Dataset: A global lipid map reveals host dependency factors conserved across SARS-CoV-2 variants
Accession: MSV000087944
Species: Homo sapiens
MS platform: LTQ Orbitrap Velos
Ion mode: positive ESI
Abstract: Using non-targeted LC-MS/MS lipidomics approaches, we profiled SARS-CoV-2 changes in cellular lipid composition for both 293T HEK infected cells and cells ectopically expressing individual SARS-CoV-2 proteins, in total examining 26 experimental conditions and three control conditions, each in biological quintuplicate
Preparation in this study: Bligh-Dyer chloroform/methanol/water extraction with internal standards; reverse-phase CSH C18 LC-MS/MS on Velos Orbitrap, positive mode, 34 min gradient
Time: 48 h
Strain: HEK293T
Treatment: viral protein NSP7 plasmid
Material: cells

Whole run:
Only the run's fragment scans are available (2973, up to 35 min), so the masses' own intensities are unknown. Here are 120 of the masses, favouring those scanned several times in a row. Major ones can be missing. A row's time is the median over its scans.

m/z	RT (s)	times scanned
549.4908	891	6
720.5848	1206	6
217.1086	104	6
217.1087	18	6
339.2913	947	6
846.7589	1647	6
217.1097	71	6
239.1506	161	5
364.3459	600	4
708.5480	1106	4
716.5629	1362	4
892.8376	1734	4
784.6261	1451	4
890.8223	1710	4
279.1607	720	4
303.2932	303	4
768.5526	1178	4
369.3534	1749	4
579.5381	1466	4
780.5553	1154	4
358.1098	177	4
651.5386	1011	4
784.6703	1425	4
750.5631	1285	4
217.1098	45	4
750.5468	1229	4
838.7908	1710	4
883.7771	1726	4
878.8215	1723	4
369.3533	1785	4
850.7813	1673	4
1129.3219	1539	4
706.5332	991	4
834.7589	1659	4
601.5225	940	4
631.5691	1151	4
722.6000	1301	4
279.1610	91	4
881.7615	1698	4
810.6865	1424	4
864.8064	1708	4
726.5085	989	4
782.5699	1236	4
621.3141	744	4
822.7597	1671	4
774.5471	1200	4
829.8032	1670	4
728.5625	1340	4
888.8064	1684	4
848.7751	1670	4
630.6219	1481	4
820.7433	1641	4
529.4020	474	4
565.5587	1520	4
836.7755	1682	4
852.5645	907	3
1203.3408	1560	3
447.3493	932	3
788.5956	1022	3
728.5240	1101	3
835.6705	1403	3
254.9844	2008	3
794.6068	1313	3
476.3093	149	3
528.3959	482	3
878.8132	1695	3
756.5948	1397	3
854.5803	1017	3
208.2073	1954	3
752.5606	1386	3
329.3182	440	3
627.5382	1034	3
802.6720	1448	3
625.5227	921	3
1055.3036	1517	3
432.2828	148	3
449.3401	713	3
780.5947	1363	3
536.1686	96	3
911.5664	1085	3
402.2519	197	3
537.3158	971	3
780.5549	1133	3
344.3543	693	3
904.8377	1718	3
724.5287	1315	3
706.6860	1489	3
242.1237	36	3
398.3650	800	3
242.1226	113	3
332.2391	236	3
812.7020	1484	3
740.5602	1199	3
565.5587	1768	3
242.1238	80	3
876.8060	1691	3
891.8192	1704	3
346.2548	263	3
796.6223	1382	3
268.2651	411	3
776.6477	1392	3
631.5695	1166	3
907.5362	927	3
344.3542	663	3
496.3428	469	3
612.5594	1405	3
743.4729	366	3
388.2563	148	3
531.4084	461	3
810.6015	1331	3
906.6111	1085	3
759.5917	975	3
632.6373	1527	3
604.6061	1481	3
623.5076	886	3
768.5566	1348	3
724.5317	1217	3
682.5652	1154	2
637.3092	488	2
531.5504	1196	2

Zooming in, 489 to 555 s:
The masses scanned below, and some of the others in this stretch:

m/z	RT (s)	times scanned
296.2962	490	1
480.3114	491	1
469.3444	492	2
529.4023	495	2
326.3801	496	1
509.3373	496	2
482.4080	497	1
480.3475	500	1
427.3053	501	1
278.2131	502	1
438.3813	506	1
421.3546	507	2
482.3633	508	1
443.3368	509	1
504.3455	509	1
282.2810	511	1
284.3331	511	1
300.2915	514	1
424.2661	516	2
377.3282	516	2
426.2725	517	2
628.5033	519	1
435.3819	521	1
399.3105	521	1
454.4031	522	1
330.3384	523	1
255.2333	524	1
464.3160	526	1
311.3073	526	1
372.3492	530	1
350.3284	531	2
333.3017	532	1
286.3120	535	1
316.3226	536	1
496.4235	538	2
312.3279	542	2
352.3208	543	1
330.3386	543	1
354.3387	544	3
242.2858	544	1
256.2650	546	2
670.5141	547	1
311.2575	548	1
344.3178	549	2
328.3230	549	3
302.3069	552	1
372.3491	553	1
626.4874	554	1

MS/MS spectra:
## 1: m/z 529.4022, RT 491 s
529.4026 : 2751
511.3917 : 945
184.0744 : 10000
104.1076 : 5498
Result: Precursor ion composition C32H53N2O4+; no structure assigned.
Annotated peaks:
- 104.1076 = C5H14NO+
- 511.3917 = C32H51N2O3+ loss of H2O
- 529.4026 = C32H53N2O4+ precursor

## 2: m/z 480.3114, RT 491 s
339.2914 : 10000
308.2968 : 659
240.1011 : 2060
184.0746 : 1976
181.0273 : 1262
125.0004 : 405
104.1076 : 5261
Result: Ion formula C23H47NO7P+; adduct and structure open.
Annotated peaks:
- 104.1076 = C5H14NO+
- 125.0004 = C2H6O4P+
- 181.0273 = C5H10O5P+
- 184.0746 = C5H15NO4P+
- 240.1011 = C8H19NO5P+
- 308.2968 = C20H38NO+
- 339.2914 = C21H39O3+

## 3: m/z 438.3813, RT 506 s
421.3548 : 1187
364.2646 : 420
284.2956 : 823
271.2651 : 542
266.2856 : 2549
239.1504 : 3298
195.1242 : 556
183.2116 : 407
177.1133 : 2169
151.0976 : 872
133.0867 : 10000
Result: Likely formula C23H48O6 ([M+NH4]+, ion C23H52NO6+).
Annotated peaks:
- 151.0976 = C6H15O4+
- 183.2116 = C13H27+
- 195.1242 = C8H19O5+
- 239.1504 = C10H23O6+
- 421.3548 = C23H49O6+ loss of NH3
Ranked candidates for C23H48O6 [M+NH4]+:
- 2-[2-[2-[2-(2-tridecoxyethoxy)ethoxy]ethoxy]ethoxy]ethanol, CCCCCCCCCCCCCOCCOCCOCCOCCOCCO 0.21
- other 0.79

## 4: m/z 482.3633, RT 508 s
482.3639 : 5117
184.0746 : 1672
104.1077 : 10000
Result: Probably LPC O-16:0, C24H52NO6P, as [M+H]+.
Annotated peaks:
- 104.1077 = C5H14NO+
- 184.0746 = C5H15NO4P+
- 482.3639 = C24H53NO6P+ precursor

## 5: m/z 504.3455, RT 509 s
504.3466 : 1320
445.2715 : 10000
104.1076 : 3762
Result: Elutes with scan 4, and together they fit one molecule, C24H52NO6P, as [M+H]+ there and [M+Na]+ here. A weak lead: LPC O-16:0, C24H52NO6P, [M+Na]+.
Annotated peaks:
- 104.1076 = C5H14NO+
- 445.2715 = C21H43NaO6P+ loss of C3H9N
- 504.3466 = C24H52NNaO6P+ precursor

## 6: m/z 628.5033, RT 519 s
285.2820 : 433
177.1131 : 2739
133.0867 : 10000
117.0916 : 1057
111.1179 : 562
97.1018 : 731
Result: Likely formula C32H66O10 ([M+NH4]+, ion C32H70NO10+). Likely class: Organooxygen compounds.
Annotated peaks:
- 97.1018 = C7H13+
- 111.1179 = C8H15+
- 117.0916 = C6H13O2+
- 133.0867 = C6H13O3+
- 177.1131 = C8H17O4+
Ranked candidates for C32H66O10 [M+NH4]+:
- CCCCCCCCCCCCCCOCCOCCOCCOCCOCCOCCOCCOCCOCCO 0.51
- other 0.49

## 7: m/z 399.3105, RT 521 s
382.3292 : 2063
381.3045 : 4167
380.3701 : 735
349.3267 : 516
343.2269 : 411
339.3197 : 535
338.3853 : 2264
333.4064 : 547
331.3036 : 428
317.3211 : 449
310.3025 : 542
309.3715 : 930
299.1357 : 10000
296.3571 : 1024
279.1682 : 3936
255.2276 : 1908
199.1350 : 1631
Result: Ion formula C21H44NaO5+; adduct and structure open. This ion alone may not settle the call. Some main peaks are unassigned, so the spectrum may be mixed.

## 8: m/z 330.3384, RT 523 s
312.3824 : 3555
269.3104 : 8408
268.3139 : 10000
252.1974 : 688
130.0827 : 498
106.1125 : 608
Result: Ion formula C20H44NO2+; adduct and structure open.

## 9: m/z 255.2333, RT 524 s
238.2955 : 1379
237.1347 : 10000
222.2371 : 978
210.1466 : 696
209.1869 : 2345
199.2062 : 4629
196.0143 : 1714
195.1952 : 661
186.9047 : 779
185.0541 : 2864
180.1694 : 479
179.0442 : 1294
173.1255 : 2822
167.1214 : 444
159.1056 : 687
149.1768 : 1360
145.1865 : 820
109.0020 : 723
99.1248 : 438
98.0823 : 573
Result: Ion formula C16H31O2+; adduct and structure open. A better scan would help confirm this. Some main peaks are unassigned, so the spectrum may be mixed.

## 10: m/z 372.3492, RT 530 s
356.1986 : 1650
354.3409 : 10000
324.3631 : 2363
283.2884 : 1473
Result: Ion formula probably C22H46NO3+.

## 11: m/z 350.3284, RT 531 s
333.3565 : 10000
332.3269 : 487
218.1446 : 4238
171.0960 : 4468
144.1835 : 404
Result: Ion formula probably C19H44NO4+. This ion alone may not settle the call. Some main peaks are unassigned, so the spectrum may be mixed.

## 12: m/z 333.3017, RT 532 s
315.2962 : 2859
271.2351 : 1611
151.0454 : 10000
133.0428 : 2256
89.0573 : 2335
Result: Ion formula C19H41O4+; adduct and structure open. A better scan would help confirm this. Some main peaks are unassigned, so the spectrum may be mixed.

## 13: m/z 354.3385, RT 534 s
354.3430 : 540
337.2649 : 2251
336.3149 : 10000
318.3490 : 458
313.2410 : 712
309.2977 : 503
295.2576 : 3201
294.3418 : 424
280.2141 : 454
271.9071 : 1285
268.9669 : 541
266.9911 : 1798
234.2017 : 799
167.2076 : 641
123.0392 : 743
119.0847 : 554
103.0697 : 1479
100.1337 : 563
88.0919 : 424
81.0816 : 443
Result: Ion formula probably C22H44NO2+. A better scan would help confirm this. Some main peaks are unassigned, so the spectrum may be mixed.

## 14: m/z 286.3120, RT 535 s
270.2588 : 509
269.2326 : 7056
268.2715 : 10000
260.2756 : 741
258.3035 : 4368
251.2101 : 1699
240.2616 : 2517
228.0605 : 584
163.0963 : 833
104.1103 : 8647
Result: Ion formula probably C18H40NO+. A better scan would help confirm this. Some main peaks are unassigned, so the spectrum may be mixed.

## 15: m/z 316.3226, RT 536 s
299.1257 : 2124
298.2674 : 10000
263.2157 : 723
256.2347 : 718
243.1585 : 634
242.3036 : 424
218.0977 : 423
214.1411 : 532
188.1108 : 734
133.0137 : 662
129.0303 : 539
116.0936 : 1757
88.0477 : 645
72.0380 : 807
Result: Ion formula probably C19H42NO2+. Some main peaks are unassigned, so the spectrum may be mixed.

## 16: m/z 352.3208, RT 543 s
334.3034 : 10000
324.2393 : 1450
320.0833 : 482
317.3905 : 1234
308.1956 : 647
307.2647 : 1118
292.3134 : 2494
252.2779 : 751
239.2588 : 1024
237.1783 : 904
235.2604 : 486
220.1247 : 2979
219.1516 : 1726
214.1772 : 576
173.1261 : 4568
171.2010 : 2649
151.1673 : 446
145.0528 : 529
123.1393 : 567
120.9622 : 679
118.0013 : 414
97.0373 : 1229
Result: Ion formula probably C20H43NNaO2+. This ion alone may not settle the call. Some main peaks are unassigned, so the spectrum may be mixed.

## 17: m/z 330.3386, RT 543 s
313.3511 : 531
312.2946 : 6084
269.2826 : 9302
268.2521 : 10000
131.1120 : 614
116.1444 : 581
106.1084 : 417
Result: Ion formula C20H44NO2+; adduct and structure open. A better scan would help confirm this. Some main peaks are unassigned, so the spectrum may be mixed.

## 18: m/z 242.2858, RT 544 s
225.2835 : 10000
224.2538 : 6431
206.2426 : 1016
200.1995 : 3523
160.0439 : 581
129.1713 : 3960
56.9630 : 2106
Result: Ion formula probably C16H36N+. Some main peaks are unassigned, so the spectrum may be mixed.

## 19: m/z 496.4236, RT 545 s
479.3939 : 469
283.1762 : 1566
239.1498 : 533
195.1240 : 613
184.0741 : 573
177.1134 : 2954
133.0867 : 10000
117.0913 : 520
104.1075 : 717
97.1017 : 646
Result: Tentatively 3,6,9,12,15,18-Hexaoxadotriacontan-1-ol, CCCCCCCCCCCCCCOCCOCCOCCOCCOCCOCCO or a related isomer (C26H54O7, [M+NH4]+).
Annotated peaks:
- 97.1017 = C7H13+
- 117.0913 = C6H13O2+
- 195.1240 = C8H19O5+
- 239.1498 = C10H23O6+
- 283.1762 = C12H27O7+
Ranked candidates for C26H54O7 [M+NH4]+:
- 3,6,9,12,15,18-Hexaoxadotriacontan-1-ol, CCCCCCCCCCCCCCOCCOCCOCCOCCOCCOCCO 0.41
- CCCCCCCCCCCCC(C)OCCOCCOCCOCCOCCOCCO (in silico) 0.07
- other 0.52

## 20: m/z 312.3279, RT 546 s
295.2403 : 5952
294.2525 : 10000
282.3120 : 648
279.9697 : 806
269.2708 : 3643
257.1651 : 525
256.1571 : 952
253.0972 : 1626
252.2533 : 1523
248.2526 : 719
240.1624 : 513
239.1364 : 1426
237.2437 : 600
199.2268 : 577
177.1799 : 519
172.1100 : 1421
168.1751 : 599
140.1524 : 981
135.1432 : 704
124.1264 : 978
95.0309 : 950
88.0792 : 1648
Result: Ion formula probably C20H42NO+. A better scan would help confirm this. Some main peaks are unassigned, so the spectrum may be mixed.

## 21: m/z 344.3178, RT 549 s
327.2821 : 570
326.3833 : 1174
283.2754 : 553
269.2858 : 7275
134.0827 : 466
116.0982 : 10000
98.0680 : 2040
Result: Ion formula C20H42NO3+; adduct and structure open. Some main peaks are unassigned, so the spectrum may be mixed.

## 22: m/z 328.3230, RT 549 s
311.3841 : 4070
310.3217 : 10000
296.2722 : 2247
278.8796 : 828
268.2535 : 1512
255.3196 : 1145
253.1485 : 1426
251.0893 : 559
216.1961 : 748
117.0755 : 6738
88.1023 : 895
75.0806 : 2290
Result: Ion formula probably C20H42NO2+. Some main peaks are unassigned, so the spectrum may be mixed.

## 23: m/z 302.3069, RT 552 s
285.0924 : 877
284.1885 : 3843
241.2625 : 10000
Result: Ion formula C18H40NO2+; adduct and structure open. Some main peaks are unassigned, so the spectrum may be mixed.

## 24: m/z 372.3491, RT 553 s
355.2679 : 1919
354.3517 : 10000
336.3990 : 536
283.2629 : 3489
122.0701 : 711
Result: Ion formula probably C22H46NO3+. Some main peaks are unassigned, so the spectrum may be mixed.

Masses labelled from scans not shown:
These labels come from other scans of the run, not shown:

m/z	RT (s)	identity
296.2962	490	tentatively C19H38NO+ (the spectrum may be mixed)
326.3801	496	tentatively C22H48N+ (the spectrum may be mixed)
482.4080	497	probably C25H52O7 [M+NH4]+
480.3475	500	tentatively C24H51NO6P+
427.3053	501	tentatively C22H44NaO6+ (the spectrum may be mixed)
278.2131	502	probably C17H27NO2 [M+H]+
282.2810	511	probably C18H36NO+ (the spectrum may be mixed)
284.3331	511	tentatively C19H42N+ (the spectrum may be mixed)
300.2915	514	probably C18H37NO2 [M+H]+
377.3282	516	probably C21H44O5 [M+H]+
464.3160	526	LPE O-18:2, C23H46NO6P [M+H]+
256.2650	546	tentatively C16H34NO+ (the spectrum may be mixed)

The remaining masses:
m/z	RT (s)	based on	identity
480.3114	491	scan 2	C23H47NO7P+
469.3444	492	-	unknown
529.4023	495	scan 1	C32H53N2O4+
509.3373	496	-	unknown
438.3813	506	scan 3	probably C23H48O6 [M+NH4]+
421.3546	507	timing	probably [M+H]+ of the molecule that gives 438.3813 (C23H48O6)
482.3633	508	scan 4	likely LPC O-16:0, C24H52NO6P [M+H]+
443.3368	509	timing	probably [M+Na]+ of the molecule that gives 438.3813 (C23H48O6)
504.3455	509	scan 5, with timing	probably [M+Na]+ of the molecule that gives 482.3633 (likely LPC O-16:0)
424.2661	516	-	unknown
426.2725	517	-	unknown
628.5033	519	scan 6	probably C32H66O10 [M+NH4]+
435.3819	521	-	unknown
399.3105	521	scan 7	probably C21H44NaO5+ (the spectrum may be mixed)
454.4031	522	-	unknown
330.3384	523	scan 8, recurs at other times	probably C20H44NO2+ (perhaps background, or a peak's tail)
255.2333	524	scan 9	probably C16H31O2+ (the spectrum may be mixed)
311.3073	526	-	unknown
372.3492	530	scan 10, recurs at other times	tentatively C22H46NO3+ (perhaps background, or a peak's tail)
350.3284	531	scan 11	tentatively C19H44NO4+ (the spectrum may be mixed)
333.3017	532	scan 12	probably C19H41O4+ (the spectrum may be mixed)
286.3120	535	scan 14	tentatively C18H40NO+ (the spectrum may be mixed)
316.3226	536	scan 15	tentatively C19H42NO2+ (the spectrum may be mixed)
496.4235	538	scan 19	tentatively 3,6,9,12,15,18-Hexaoxadotriacontan-1-ol or an isomer, C26H54O7 [M+NH4]+, usually a lab contaminant
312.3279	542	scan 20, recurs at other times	tentatively C20H42NO+ (the spectrum may be mixed) (perhaps background, or a peak's tail)
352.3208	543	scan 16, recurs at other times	tentatively C20H43NNaO2+ (the spectrum may be mixed) (perhaps background, or a peak's tail)
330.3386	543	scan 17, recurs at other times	probably C20H44NO2+ (the spectrum may be mixed) (perhaps background, or a peak's tail)
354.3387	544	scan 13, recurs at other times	tentatively C22H44NO2+ (the spectrum may be mixed) (perhaps background, or a peak's tail)
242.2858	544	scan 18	tentatively C16H36N+ (the spectrum may be mixed)
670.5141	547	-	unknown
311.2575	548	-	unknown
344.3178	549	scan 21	probably C20H42NO3+ (the spectrum may be mixed)
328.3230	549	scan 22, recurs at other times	tentatively C20H42NO2+ (the spectrum may be mixed) (perhaps background, or a peak's tail)
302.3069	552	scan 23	probably C18H40NO2+ (the spectrum may be mixed)
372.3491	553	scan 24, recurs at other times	tentatively C22H46NO3+ (the spectrum may be mixed) (perhaps background, or a peak's tail)
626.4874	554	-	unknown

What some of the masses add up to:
- At 506 s, 3 masses probably come from one molecule, C23H48O6: 438.3813 [M+NH4]+, 421.3546 [M+H]+ and 443.3368 [M+Na]+.
- At 508 s, 2 masses probably come from one molecule, likely LPC O-16:0 (C24H52NO6P): 482.3633 [M+H]+ and 504.3455 [M+Na]+.